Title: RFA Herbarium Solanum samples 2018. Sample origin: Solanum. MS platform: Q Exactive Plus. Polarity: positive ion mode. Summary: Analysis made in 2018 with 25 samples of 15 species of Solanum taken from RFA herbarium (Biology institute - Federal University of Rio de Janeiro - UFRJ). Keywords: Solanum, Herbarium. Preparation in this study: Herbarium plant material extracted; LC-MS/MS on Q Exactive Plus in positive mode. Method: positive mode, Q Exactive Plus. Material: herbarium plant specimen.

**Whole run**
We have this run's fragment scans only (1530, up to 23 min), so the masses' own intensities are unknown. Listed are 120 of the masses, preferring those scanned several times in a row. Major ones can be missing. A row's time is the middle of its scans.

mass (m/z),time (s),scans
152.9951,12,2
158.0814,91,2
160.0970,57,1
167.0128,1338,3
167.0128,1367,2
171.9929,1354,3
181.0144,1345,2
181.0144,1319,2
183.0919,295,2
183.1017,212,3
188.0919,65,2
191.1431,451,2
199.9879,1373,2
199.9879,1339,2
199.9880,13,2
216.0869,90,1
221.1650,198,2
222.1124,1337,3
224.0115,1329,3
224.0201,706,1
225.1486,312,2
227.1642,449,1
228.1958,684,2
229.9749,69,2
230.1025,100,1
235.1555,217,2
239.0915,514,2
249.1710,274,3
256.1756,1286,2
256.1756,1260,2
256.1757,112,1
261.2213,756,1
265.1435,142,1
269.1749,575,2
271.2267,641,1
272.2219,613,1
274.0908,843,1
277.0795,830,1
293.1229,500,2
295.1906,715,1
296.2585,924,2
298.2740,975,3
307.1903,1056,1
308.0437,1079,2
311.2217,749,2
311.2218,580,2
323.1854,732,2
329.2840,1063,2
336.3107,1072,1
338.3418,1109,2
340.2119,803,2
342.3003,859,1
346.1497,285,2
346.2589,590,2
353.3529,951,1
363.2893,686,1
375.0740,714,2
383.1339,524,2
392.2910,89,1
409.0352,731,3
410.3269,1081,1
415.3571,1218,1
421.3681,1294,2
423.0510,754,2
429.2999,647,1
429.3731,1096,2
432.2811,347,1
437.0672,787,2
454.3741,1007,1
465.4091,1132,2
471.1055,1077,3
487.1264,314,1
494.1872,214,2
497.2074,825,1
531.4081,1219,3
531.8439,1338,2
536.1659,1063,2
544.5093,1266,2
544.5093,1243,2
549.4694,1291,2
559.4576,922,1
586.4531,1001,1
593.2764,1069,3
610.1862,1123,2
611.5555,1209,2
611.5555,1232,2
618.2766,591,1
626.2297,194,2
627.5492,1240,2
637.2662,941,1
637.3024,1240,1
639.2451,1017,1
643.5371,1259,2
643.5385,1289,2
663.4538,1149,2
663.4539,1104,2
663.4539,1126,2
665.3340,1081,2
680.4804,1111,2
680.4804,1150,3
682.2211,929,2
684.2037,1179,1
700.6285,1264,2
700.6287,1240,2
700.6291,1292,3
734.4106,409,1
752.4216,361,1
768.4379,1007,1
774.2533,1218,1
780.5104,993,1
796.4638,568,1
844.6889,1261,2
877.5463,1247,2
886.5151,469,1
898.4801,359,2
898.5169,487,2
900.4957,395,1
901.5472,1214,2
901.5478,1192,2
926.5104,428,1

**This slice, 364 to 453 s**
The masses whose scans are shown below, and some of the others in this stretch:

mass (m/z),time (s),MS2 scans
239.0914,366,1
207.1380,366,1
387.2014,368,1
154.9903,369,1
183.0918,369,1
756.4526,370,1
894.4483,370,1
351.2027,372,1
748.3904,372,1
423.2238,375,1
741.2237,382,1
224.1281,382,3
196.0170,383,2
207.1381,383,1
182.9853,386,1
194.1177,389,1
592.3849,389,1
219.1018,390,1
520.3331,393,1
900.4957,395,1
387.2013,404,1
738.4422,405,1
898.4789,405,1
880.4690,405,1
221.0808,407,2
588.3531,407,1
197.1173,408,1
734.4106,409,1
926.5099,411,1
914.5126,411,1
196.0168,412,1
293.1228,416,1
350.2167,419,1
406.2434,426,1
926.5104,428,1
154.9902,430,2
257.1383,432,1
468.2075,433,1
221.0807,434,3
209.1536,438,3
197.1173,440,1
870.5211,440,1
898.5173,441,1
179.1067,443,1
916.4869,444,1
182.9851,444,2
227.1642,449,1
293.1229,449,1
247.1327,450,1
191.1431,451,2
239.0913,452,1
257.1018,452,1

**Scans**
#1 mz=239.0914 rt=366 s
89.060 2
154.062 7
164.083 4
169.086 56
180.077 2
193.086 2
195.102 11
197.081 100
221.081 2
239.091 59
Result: The ion is C12H15O5+. (p = 0.99).
Peak assignments:
169.086: C9H13O3+ loss of C3H2O2
195.102: C11H15O3+ loss of CO2
197.081: C10H13O4+ loss of C2H2O
239.091: precursor

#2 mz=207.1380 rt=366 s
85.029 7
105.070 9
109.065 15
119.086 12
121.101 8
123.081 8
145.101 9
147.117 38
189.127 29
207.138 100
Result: The ion is C13H19O2+. (p = 1.00).
Peak assignments:
85.029: C4H5O2+
105.070: C8H9+
109.065: C7H9O+ loss of C6H10O
119.086: C9H11+ loss of C4H8O2
121.101: C9H13+ loss of C4H6O2
123.081: C8H11O+ loss of C5H8O
145.101: C11H13+ loss of C2H6O2
147.117: C11H15+ loss of C2H4O2
189.127: C13H17O+ loss of H2O
207.138: precursor

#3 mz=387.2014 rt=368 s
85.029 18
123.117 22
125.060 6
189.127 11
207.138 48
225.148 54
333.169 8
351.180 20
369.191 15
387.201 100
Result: The ion is C19H31O8+. (p = 1.00).
Peak assignments:
85.029: C4H5O2+
123.117: C9H15+
125.060: C7H9O2+
189.127: C13H17O+
207.138: C13H19O2+
225.148: C13H21O3+
333.169: C19H25O5+ loss of 3 H2O
351.180: C19H27O6+ loss of 2 H2O
369.191: C19H29O7+ loss of H2O
387.201: precursor

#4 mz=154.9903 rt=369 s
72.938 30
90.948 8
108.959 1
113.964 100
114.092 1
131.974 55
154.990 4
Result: Likely inorganic or metal-containing ion. (p = 0.80)

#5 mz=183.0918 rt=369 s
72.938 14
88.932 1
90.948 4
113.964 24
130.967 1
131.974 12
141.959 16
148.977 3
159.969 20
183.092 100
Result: Likely inorganic or metal-containing ion. (p = 0.80)

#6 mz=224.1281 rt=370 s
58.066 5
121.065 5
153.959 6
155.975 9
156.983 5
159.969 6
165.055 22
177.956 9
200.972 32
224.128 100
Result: Ion formula probably C12H18NO3+.

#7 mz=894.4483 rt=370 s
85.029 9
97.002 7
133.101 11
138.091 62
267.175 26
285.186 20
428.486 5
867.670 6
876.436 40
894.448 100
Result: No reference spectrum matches. Formula: undetermined. Losses from the precursor: H2O to 876.436. By mass alone: 138.091 C8H12NO+, 133.101 C10H13+, 85.029 C4H5O2+.

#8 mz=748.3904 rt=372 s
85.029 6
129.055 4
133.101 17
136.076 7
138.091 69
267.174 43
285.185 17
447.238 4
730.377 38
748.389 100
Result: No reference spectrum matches. Formula: undetermined. By mass alone: 138.091 C8H12NO+, 136.076 C8H10NO+, 133.101 C10H13+, 129.055 C6H9O3+, 85.029 C4H5O2+.

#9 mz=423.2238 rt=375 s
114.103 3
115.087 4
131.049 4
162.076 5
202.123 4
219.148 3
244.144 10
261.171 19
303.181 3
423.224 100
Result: Ion formula probably C20H31N4O6+. (p = 0.60).
Peak assignments:
114.103: C5H12N3+
115.087: C5H11N2O+
131.049: C9H7O+
162.076: C6H12NO4+
202.123: C13H16NO+
219.148: C13H19N2O+
244.144: C14H18N3O+
261.171: C14H21N4O+
303.181: C16H23N4O2+
423.224: precursor

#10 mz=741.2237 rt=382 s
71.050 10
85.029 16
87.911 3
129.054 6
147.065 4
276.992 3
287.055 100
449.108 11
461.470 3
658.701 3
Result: Ion C33H41O19+, likely [M+H]+ of C33H40O19; structure open. (p = 0.97). Class: Flavonoids.
Possible structures for C33H40O19 [M+H]+ (probability):
0.16 Kaempferol-3-Glucoside-2''-Rhamnoside-7-Rhamnoside, CC1OC(Oc2cc(O)c3c(=O)c(OC4OC(CO)C(O)C(O)C4OC4OC(C)C(O)C(O)C4O)c(-c4ccc(O)cc4)oc3c2)C(O)C(O)C1O
0.10 CC1OC(Oc2cc(O)c3c(=O)c(OC4OC(C)C(O)C(O)C4OC4OC(CO)C(O)C(O)C4O)c(-c4ccc(O)cc4)oc3c2)C(O)C(O)C1O
0.09 CC1OC(Oc2c(-c3ccc(O)cc3)oc3cc(OC4OC(CO)C(O)C(O)C4OC4OC(C)C(O)C(O)C4O)cc(O)c3c2=O)C(O)C(O)C1O
0.08 CC1OC(Oc2cc(O)c3c(=O)c(OC4OC(C)C(OC5OC(CO)C(O)C(O)C5O)C(O)C4O)c(-c4ccc(O)cc4)oc3c2)C(O)C(O)C1O
0.57 something else
Peak assignments:
71.050: C4H7O+
85.029: C4H5O2+
129.054: C6H9O3+
147.065: C6H11O4+
287.055: C15H11O6+
449.108: C21H21O11+

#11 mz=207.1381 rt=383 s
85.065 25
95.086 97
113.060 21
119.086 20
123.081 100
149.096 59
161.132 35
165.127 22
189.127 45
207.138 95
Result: The ion is C13H19O2+. (p = 1.00).
Peak assignments:
85.065: C5H9O+
95.086: C7H11+
113.060: C6H9O2+ loss of C7H10
119.086: C9H11+ loss of C4H8O2
123.081: C8H11O+ loss of C5H8O
149.096: C10H13O+ loss of C3H6O
161.132: C12H17+ loss of CH2O2
165.127: C11H17O+ loss of C2H2O
189.127: C13H17O+ loss of H2O
207.138: precursor

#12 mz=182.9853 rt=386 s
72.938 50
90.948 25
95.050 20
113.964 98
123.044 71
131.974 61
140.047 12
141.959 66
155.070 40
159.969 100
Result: Reads as iron adduct ion (FeC5H7N2O2+). (p = 0.88)

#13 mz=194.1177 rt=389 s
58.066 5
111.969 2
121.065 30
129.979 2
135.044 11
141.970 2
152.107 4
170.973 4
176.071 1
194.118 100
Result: Ion C11H16NO2+, likely [M+H]+ of C11H15NO2; structure open. (p = 0.71).
Peak assignments:
58.066: C3H8N+
121.065: C8H9O+ loss of C3H7NO
135.044: C8H7O2+ loss of C3H9N
152.107: C9H14NO+ loss of C2H2O
194.118: precursor

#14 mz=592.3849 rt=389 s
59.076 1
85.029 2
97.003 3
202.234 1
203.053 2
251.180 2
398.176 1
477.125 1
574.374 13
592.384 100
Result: Ion formula probably C33H54NO8+. (p = 0.67).
Possible structures for C33H53NO8 [M+H]+ (probability):
0.20 CC1CCC2(C)N(C1)CC1C3CC4C(CC(=O)C5CC(OC6OC(O)C(O)C(O)C6O)CCC54C)C3CCC1C2(C)O
0.80 something else
Peak assignments:
85.029: C4H5O2+
251.180: C19H23+
574.374: C33H52NO7+ loss of H2O
592.384: precursor

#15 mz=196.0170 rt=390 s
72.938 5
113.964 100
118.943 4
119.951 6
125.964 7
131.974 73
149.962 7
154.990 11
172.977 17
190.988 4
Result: Likely inorganic or metal-containing ion. (p = 0.80)

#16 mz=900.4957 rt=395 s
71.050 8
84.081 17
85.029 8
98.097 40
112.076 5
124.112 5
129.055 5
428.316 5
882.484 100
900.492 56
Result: [M+H]+ of C45H73NO17; a weak lead is CC1CNC2(OC3CC4C5CC=C6CC(OC7OC(CO)C(O)C(OC8OC(CO)C(O)C(O)C8O)C7OC7OC(C)C(O)C(O)C7O)CCC6(C)C5CCC4(C)C3C2C)C(O)C1 or something close to it. (p = 0.52).
Peak assignments:
71.050: C4H7O+
84.081: C5H10N+
85.029: C4H5O2+
98.097: C6H12N+
112.076: C6H10NO+
124.112: C8H14N+
129.055: C6H9O3+
428.316: C27H42NO3+
882.484: C45H72NO16+ loss of H2O
900.492: precursor

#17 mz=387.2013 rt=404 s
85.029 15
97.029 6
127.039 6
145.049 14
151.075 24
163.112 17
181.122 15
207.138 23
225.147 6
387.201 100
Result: The ion is C19H31O8+. (p = 0.98).
Peak assignments:
85.029: C4H5O2+
97.029: C5H5O2+
127.039: C6H7O3+
145.049: C6H9O4+
151.075: C9H11O2+
163.112: C11H15O+
181.122: C11H17O2+
207.138: C13H19O2+
387.201: precursor

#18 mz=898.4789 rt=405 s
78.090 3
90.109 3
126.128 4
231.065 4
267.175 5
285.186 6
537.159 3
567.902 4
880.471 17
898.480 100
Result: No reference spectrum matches. Formula: undetermined. By mass alone: 126.128 C8H16N+.

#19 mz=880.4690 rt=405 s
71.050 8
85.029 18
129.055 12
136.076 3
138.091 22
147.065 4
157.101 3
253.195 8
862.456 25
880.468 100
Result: Ion formula probably C45H70NO16+. (p = 0.64).
Peak assignments:
71.050: C4H7O+
85.029: C4H5O2+
129.055: C6H9O3+
136.076: C8H10NO+
138.091: C8H12NO+
147.065: C6H11O4+
157.101: C12H13+
253.195: C19H25+
862.456: C45H68NO15+ loss of H2O
880.468: precursor

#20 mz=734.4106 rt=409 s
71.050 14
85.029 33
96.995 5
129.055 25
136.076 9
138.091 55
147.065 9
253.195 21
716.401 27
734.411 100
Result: Ion formula probably C39H60NO12+. (p = 0.65).
Peak assignments:
71.050: C4H7O+
85.029: C4H5O2+
129.055: C6H9O3+
136.076: C8H10NO+
138.091: C8H12NO+
147.065: C6H11O4+
253.195: C19H25+
716.401: C39H58NO11+ loss of H2O
734.411: precursor

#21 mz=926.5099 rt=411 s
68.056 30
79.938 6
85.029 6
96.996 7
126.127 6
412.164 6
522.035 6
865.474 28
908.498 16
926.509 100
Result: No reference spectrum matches. Formula: undetermined. Losses from the precursor: H2O to 908.498. By mass alone: 126.127 C8H16N+, 85.029 C4H5O2+.

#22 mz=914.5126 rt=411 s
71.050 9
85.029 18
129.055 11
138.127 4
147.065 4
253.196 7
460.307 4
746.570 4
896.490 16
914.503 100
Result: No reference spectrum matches. Formula: undetermined. By mass alone: 147.065 C6H11O4+, 129.055 C6H9O3+.

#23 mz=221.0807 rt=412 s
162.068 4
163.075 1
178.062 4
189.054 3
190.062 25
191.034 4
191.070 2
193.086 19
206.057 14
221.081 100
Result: Putatively 3,4,5-Trimethoxycinnamic acid (C12H14O5, [M+H-H2O]+): COc1cc(C=CC(=O)O)cc(OC)c1OC.
Peak assignments:
162.068: C10H10O2+•
163.075: C10H11O2+ loss of C2H2O2
178.062: C10H10O3+•
189.054: C11H9O3+ loss of CH4O
190.062: C11H10O3+•
191.034: C10H7O4+ loss of C2H6
191.070: C11H11O3+ loss of CH2O
193.086: C11H13O3+ loss of CO
206.057: C11H10O4+•
221.081: precursor

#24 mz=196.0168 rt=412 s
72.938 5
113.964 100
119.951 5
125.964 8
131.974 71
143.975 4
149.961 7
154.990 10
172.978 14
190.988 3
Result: Likely inorganic or metal-containing ion. (p = 0.80)

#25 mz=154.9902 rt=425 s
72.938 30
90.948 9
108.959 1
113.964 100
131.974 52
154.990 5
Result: Likely inorganic or metal-containing ion. (p = 0.80)

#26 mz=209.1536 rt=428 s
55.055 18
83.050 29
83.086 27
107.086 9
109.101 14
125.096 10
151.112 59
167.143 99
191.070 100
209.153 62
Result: The ion is C13H21O2+. (p = 1.00).
Peak assignments:
55.055: C4H7+
83.050: C5H7O+
83.086: C6H11+
107.086: C8H11+
109.101: C8H13+
125.096: C8H13O+ loss of C5H8O
151.112: C10H15O+ loss of C3H6O
167.143: C11H19O+ loss of C2H2O
209.153: precursor

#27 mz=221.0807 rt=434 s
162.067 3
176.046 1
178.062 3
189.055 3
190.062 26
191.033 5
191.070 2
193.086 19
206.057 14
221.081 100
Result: Neutral formula C12H14O5 ([M+H-H2O]+); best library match 3,4,5-Trimethoxycinnamic acid, SMILES COc1cc(C=CC(=O)O)cc(OC)c1OC. Compound class: Cinnamic acids and derivatives.
Peak assignments:
162.067: C10H10O2+•
178.062: C10H10O3+•
189.055: C11H9O3+ loss of CH4O
190.062: C11H10O3+•
191.033: C10H7O4+ loss of C2H6
191.070: C11H11O3+ loss of CH2O
193.086: C11H13O3+ loss of CO
206.057: C11H10O4+•
221.081: precursor

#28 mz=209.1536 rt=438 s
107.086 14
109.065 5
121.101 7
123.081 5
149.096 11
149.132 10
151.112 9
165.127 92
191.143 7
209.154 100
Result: The ion is C13H21O2+. (p = 1.00).
Peak assignments:
107.086: C8H11+
109.065: C7H9O+
121.101: C9H13+ loss of C4H8O2
123.081: C8H11O+ loss of C5H10O
149.096: C10H13O+ loss of C3H8O
149.132: C11H17+ loss of C2H4O2
151.112: C10H15O+ loss of C3H6O
165.127: C11H17O+ loss of C2H4O
191.143: C13H19O+ loss of H2O
209.154: precursor

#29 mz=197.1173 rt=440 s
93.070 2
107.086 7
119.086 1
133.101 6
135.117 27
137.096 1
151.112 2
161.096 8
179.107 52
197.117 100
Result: Level 2: Loliolide | C11H16O3 | [M+H]+ | CC1(C)CC(O)CC2(C)OC(=O)C=C12. Compound class: Benzofurans.
Peak assignments:
93.070: C7H9+
107.086: C8H11+ loss of C3H6O3
119.086: C9H11+ loss of C2H6O3
133.101: C10H13+ loss of CH2O2 + H2O
135.117: C10H15+ loss of CH2O3
137.096: C9H13O+ loss of C2H4O2
151.112: C10H15O+ loss of CH2O2
161.096: C11H13O+ loss of 2 H2O
179.107: C11H15O2+ loss of H2O
197.117: precursor

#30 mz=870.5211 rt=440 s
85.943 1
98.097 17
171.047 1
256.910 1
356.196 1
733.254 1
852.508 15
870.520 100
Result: Ion formula probably C45H76NO15+. (p = 0.57).
Possible structures for C45H75NO15 [M+H]+ (probability):
0.34 CC1CCC(C(C)C2C(O)CC3C4CC=C5CC(OC6OC(CO)C(OC7OC(C)C(O)C(O)C7O)C(O)C6OC6OC(C)C(O)C(O)C6O)CCC5(C)C4CCC32C)NC1
0.04 CC1CCC2C(C)C3C(CC4C5CCC6CC(OC7OC(CO)C(O)C(OC8OC(CO)C(O)C(O)C8O)C7OC7OC(C)C(O)C(O)C7O)CCC6(C)C5CCC43C)N2C1
0.62 something else
Peak assignments:
98.097: C6H12N+
870.520: precursor

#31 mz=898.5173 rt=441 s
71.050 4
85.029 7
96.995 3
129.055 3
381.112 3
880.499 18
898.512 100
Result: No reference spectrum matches. Formula: undetermined. By mass alone: 129.055 C6H9O3+, 85.029 C4H5O2+.

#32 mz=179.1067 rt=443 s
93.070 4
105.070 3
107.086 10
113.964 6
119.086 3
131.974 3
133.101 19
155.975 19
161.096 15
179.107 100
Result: Comes out with scan 29, and the two masses fit one molecule, C11H16O3, as [M+H]+ there and [M+H-H2O]+ here. So this ion is probably C11H15O2+.
Peak assignments:
93.070: C7H9+ loss of C4H6O2
105.070: C8H9+ loss of C3H6O2
107.086: C8H11+ loss of C3H4O2
119.086: C9H11+ loss of C2H4O2
133.101: C10H13+ loss of CH2O2
161.096: C11H13O+ loss of H2O
179.107: precursor

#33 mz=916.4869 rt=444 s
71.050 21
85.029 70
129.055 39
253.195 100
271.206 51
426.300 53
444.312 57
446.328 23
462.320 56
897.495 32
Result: Ion C45H74NO18+, likely [M+H]+ of C45H73NO18; structure open. This scan alone may not settle the call. (p = 0.75).
Peak assignments:
71.050: C4H7O+
85.029: C4H5O2+
129.055: C6H9O3+
253.195: C19H25+
271.206: C19H27O+
426.300: C27H40NO3+
446.328: C27H44NO4+

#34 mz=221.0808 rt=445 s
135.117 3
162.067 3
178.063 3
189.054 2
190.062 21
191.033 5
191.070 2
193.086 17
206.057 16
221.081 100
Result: C12H14O5, seen as [M+H-H2O]+. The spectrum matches 3,4,5-Trimethoxycinnamic acid, O(C)c1cc(C=CC(=O)O)cc(OC)c1OC (MSI level 2). Class: Cinnamic acids and derivatives.
Peak assignments:
162.067: C10H10O2+•
178.063: C10H10O3+•
189.054: C11H9O3+ loss of CH4O
190.062: C11H10O3+•
191.033: C10H7O4+ loss of C2H6
191.070: C11H11O3+ loss of CH2O
193.086: C11H13O3+ loss of CO
206.057: C11H10O4+•
221.081: precursor

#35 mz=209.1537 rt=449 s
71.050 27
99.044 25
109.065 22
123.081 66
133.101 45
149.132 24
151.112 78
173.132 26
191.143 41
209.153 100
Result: The ion is C13H21O2+. (p = 1.00).
Peak assignments:
71.050: C4H7O+
99.044: C5H7O2+
109.065: C7H9O+
123.081: C8H11O+ loss of C5H10O
133.101: C10H13+ loss of C3H8O2
149.132: C11H17+ loss of C2H4O2
151.112: C10H15O+ loss of C3H6O
173.132: C13H17+ loss of 2 H2O
191.143: C13H19O+ loss of H2O
209.153: precursor

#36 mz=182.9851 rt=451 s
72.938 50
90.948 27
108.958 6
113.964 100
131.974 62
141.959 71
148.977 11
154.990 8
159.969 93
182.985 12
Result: Likely inorganic or metal-containing ion. (p = 0.80)

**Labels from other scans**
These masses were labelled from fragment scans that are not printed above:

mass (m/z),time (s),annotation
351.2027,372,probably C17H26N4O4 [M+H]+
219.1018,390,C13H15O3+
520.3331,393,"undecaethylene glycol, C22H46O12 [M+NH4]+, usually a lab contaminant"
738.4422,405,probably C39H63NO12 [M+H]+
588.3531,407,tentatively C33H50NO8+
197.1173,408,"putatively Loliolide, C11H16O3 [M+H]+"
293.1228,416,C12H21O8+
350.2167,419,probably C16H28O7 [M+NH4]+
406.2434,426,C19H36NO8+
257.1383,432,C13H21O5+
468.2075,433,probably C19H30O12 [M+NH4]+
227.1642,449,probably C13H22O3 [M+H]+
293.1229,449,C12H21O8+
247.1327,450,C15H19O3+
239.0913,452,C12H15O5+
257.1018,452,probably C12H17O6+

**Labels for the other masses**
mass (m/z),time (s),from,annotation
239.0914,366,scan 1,C12H15O5+
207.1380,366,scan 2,C13H19O2+
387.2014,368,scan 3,C19H31O8+
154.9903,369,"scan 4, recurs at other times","probably an inorganic or metal-containing ion (perhaps background, or a peak's tail)"
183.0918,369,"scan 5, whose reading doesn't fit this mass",unknown
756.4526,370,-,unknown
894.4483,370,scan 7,unknown
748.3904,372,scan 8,unknown
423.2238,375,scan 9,tentatively C20H31N4O6+
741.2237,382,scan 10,probably C33H40O19 [M+H]+
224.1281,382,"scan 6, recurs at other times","tentatively C12H18NO3+ (perhaps background, or a peak's tail)"
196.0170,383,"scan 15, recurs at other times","probably an inorganic or metal-containing ion (perhaps background, or a peak's tail)"
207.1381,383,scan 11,C13H19O2+
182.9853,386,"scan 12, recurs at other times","probably an iron adduct ion (perhaps background, or a peak's tail)"
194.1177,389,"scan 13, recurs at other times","probably C11H15NO2 [M+H]+ (perhaps background, or a peak's tail)"
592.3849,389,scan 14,tentatively C33H54NO8+
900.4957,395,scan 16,"tentatively CC1CNC2(OC3CC4C5CC=C6CC(OC7OC(CO)C(O)C(OC8OC(CO)C(O)C(O)C8O)C7OC7OC(C)C(O)C(O)C7O)CCC6(C)C5CCC4(C)C3C2C)C(O)C1 or an isomer, C45H73NO17 [M+H]+"
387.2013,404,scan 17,C19H31O8+
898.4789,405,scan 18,unknown
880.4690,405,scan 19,tentatively C45H70NO16+
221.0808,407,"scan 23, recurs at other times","putatively 3,4,5-Trimethoxycinnamic acid, C12H14O5 [M+H-H2O]+ (perhaps background, or a peak's tail)"
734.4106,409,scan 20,tentatively C39H60NO12+
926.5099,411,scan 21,unknown
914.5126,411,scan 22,unknown
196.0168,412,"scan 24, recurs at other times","probably an inorganic or metal-containing ion (perhaps background, or a peak's tail)"
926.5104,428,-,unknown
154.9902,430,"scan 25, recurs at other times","probably an inorganic or metal-containing ion (perhaps background, or a peak's tail)"
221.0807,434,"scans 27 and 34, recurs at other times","putatively 3,4,5-Trimethoxycinnamic acid, C12H14O5 [M+H-H2O]+ (perhaps background, or a peak's tail)"
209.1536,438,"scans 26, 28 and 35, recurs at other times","C13H21O2+ (perhaps background, or a peak's tail)"
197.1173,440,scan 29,"putatively Loliolide, C11H16O3 [M+H]+"
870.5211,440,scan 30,tentatively C45H76NO15+
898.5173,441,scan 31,unknown
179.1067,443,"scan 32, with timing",probably [M+H-H2O]+ of the molecule that gives 197.1173 (putatively Loliolide)
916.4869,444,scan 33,probably C45H73NO18 [M+H]+
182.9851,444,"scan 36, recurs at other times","probably an inorganic or metal-containing ion (perhaps background, or a peak's tail)"
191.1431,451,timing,probably [M+H-2H2O]+ of the molecule that gives 227.1642 (C13H22O3)

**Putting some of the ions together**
- At 440 s, 2 masses probably come from one molecule, putatively Loliolide (C11H16O3): 197.1173 [M+H]+ and 179.1067 [M+H-H2O]+.
- At 449 s, 2 masses probably come from one molecule, C13H22O3: 227.1642 [M+H]+ and 191.1431 [M+H-2H2O]+.